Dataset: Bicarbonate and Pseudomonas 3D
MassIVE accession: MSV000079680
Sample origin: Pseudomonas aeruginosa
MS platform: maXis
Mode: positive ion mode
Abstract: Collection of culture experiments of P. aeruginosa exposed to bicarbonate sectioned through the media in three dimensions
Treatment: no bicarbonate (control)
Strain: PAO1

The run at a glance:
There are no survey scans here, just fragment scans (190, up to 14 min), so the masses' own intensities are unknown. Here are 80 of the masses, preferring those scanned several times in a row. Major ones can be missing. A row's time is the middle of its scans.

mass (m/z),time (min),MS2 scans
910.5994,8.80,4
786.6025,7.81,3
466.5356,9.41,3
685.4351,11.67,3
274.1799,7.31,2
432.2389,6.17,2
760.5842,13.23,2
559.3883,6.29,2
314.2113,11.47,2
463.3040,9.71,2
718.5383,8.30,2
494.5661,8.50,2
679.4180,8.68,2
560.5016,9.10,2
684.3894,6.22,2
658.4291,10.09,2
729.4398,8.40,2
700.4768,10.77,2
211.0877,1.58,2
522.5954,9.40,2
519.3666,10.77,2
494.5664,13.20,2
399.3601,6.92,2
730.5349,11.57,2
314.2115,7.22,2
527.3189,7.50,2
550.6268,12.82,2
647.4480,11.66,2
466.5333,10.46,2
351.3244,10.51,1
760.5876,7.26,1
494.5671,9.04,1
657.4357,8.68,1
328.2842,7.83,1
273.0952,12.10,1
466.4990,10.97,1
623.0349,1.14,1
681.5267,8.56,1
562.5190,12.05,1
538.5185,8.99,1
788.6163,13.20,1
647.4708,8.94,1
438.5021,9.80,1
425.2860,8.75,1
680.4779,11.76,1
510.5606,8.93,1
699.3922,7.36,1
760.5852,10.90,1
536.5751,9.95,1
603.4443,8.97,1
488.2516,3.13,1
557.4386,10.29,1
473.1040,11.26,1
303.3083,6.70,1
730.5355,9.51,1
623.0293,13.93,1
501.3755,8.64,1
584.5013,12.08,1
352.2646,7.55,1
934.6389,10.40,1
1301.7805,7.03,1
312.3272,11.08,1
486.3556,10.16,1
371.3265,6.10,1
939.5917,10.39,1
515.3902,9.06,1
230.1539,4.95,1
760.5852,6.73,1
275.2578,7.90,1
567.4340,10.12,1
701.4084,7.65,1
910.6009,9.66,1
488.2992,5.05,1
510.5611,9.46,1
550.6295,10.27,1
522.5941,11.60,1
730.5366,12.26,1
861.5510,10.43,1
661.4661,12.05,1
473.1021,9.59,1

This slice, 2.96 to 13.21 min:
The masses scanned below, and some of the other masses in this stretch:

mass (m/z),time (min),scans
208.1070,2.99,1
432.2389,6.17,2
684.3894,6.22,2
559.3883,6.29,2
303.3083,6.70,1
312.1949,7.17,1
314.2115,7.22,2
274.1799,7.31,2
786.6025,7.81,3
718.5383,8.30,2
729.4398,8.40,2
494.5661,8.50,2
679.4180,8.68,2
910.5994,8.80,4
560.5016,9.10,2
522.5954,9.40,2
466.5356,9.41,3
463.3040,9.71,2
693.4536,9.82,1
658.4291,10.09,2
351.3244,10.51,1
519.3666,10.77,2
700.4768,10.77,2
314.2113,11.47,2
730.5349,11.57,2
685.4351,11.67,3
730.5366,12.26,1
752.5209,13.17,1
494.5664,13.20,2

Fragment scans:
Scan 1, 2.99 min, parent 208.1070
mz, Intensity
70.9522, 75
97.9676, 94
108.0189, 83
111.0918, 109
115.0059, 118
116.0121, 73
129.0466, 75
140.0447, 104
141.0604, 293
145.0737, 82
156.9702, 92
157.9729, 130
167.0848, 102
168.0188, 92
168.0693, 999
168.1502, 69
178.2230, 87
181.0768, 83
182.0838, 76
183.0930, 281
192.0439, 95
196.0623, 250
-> Neutral losses: C5H8 to 140.0447. By mass alone: 111.0918 C6H11N2+.

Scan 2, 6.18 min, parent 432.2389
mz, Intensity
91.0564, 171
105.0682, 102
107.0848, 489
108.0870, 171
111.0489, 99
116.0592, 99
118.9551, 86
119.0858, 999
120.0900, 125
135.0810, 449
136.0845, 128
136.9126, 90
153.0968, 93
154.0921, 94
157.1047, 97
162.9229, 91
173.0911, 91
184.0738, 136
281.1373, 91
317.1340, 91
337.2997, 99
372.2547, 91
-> Ion formula C24H34NO6+; adduct and structure open. (p = 1.00).
Peak assignments:
m/z 107.0848 C8H11+
m/z 119.0858 C9H11+
m/z 135.0810 C9H11O+
m/z 281.1373 C15H21O5+

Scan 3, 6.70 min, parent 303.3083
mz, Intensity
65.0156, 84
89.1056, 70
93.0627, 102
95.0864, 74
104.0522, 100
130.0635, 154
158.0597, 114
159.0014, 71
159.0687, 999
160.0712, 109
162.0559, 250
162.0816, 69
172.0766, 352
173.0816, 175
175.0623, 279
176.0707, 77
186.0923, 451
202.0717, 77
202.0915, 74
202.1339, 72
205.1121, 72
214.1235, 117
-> By mass alone: 95.0864 C7H11+.

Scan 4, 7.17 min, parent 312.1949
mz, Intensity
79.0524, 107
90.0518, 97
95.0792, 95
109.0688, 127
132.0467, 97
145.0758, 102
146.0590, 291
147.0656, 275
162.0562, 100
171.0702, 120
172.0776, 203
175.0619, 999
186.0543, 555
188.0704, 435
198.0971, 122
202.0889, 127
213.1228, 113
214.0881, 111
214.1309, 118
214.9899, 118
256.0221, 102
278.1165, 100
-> Tentative composition C20H26NO2+. (p = 0.57).
Peak assignments:
m/z 146.0590 C9H8NO+
m/z 175.0619 C10H9NO2+•
m/z 186.0543 C11H8NO2+
m/z 188.0704 C11H10NO2+

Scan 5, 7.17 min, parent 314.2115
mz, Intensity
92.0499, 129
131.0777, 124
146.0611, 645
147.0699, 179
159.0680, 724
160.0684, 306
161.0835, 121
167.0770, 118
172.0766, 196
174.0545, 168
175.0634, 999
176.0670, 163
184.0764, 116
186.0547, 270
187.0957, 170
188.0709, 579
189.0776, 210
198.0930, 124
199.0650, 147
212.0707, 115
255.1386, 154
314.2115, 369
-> Ion C20H28NO2+, likely [M+H]+ of C20H27NO2; structure open. (p = 0.94). Class: Quinolines and derivatives.
Peak assignments:
m/z 92.0499 C6H6N+
m/z 159.0680 C10H9NO+•
m/z 161.0835 C10H11NO+•
m/z 172.0766 C11H10NO+
m/z 174.0545 C10H8NO2+
m/z 175.0634 C10H9NO2+•
m/z 184.0764 C12H10NO+
m/z 186.0547 C11H8NO2+
m/z 188.0709 C11H10NO2+
m/z 189.0776 C11H11NO2+•
m/z 255.1386 C17H19O2+ (C3H9N lost)
Ranked candidates for C20H27NO2 [M+H]+:
1-hydroxy-2-[(Z)-undec-4-enyl]quinolin-4-one, CCCCCCC=CCCCc1cc(=O)c2ccccc2n1O (0.28)
1-methoxy-3-methyl-2-[(E)-non-2-enyl]quinolin-4-one, CCCCCCC=CCc1c(C)c(=O)c2ccccc2n1OC (0.08)
CCCCCCCC=CCc1[nH]c2ccccc2c(=O)c1OC (in silico) (0.03)
none of these (0.61)

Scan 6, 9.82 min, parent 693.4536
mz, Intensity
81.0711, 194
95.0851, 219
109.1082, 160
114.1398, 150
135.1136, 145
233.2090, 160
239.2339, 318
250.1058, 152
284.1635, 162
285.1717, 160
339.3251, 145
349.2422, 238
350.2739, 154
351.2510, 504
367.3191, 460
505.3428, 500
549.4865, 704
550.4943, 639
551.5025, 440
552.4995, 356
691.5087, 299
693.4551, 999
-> By mass alone: 95.0851 C7H11+.

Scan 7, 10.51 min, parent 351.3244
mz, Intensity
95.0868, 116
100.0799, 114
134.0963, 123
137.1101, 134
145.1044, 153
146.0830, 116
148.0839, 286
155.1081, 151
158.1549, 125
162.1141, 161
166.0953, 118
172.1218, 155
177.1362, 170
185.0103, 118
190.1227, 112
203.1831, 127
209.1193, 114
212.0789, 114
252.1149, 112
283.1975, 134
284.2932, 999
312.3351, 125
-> By mass alone: 134.0963 C9H12N+.

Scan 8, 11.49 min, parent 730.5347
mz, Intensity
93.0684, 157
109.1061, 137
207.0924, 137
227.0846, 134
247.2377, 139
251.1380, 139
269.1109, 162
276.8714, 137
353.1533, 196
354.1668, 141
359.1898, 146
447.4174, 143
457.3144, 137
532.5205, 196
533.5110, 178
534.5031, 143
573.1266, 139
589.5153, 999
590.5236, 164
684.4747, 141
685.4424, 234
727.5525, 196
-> [M+H]+ of PE 35:2, C40H76NO8P (rule-based lipid annotation).
Peak assignments:
m/z 447.4174 C30H55O2+
m/z 533.5110 C39H65+
m/z 589.5153 C38H69O4+
m/z 590.5236 C34H73NO4P+
m/z 684.4747 C38H69O8P+•

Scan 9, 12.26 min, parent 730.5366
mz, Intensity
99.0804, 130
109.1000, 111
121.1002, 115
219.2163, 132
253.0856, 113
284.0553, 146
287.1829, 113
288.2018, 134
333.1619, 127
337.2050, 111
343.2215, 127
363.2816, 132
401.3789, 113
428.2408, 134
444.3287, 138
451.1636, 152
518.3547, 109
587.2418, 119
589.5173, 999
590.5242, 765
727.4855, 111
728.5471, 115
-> Level 3: PE 35:2 | C40H76NO8P | [M+H]+.
Peak assignments:
m/z 99.0804 C6H11O+
m/z 109.1000 C8H13+
m/z 121.1002 C9H13+
m/z 253.0856 C16H13O3+
m/z 287.1829 C15H27O5+
m/z 343.2215 C15H36O6P+
m/z 401.3789 C28H49O+
m/z 428.2408 C18H39NO8P+
m/z 589.5173 C38H69O4+
m/z 590.5242 C34H73NO4P+

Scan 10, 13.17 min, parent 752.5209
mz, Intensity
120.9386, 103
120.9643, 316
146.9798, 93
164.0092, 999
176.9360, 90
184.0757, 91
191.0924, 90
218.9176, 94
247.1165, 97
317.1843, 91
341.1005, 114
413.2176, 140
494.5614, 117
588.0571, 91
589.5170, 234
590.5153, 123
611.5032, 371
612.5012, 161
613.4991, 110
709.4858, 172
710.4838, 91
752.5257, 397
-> Tentative composition C40H76NNaO8P+. (p = 0.74). Class: Glycerophospholipids.
Peak assignments:
m/z 184.0757 C12H10NO+
m/z 191.0924 C8H15O5+
m/z 317.1843 C14H31NaO4P+
m/z 494.5614 C34H72N+
m/z 612.5012 C39H66NO4+
m/z 752.5257 C40H76NNaO8P+ (precursor)

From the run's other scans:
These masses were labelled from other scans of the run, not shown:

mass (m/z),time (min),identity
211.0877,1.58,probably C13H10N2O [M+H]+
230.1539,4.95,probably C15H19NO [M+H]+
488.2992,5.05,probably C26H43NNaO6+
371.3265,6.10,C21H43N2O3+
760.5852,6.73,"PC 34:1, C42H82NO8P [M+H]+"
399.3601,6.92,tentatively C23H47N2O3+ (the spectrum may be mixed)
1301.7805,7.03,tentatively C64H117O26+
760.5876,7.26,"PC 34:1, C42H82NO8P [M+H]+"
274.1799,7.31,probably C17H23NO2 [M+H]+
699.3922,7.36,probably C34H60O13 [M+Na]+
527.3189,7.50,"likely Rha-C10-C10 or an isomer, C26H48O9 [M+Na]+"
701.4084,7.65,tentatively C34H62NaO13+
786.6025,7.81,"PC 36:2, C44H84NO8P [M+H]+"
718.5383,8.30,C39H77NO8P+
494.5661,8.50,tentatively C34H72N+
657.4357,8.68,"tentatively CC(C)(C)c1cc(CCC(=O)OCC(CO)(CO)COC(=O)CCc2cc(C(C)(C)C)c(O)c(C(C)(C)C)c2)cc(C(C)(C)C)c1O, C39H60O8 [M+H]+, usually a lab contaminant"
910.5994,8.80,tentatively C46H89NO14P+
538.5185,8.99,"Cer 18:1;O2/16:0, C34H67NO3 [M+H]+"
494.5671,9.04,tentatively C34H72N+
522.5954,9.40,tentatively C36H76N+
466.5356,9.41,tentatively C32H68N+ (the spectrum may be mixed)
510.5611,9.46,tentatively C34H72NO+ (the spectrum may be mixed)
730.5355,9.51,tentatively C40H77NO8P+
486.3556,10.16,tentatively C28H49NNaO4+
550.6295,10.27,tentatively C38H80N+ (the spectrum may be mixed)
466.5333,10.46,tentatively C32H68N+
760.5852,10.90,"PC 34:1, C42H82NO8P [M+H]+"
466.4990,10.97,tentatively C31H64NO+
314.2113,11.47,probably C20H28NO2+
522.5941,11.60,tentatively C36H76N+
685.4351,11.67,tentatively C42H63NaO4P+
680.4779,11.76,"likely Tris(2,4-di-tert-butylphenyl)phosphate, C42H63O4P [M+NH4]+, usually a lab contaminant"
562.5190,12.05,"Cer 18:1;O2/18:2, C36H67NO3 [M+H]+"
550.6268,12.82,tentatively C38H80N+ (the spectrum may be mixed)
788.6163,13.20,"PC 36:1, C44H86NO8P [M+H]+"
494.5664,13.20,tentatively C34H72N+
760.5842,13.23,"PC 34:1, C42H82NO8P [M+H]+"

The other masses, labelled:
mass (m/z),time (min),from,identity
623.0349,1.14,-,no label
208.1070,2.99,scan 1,no label
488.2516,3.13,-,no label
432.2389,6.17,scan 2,C24H34NO6+
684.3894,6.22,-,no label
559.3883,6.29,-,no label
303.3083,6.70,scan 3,no label
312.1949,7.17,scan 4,tentatively C20H26NO2+
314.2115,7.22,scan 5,probably C20H27NO2 [M+H]+
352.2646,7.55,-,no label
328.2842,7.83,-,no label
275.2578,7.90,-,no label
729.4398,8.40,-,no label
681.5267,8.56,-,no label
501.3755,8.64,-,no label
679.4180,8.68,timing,"probably [M+Na]+ of the molecule that gives 657.4357 (C39H60O8), usually a lab contaminant"
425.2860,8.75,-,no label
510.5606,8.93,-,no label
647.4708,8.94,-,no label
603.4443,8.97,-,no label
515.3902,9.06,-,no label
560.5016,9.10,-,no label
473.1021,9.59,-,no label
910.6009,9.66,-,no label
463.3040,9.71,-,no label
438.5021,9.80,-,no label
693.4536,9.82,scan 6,no label
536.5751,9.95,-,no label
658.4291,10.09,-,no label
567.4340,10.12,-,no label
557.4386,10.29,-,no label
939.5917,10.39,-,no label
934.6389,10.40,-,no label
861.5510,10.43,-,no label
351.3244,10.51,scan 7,no label
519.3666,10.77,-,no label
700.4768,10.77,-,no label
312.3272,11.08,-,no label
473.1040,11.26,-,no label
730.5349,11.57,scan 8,"PE 35:2, C40H76NO8P [M+H]+"
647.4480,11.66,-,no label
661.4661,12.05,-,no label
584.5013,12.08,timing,probably [M+Na]+ of the molecule that gives 562.5190 (Cer 18:1;O2/18:2)
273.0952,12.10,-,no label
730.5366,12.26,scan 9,"PE 35:2, C40H76NO8P [M+H]+"
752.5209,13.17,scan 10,tentatively C40H76NNaO8P+
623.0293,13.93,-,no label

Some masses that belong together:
- At 8.68 min, 2 masses probably come from one molecule, tentatively CC(C)(C)c1cc(CCC(=O)OCC(CO)(CO)COC(=O)CCc2cc(C(C)(C)C)c(O)c(C(C)(C)C)c2)cc(C(C)(C)C)c1O (C39H60O8), usually a lab contaminant: 657.4357 [M+H]+ and 679.4180 [M+Na]+.
- At 12.05 min, 2 masses probably come from one molecule, Cer 18:1;O2/18:2 (C36H67NO3): 562.5190 [M+H]+ and 584.5013 [M+Na]+.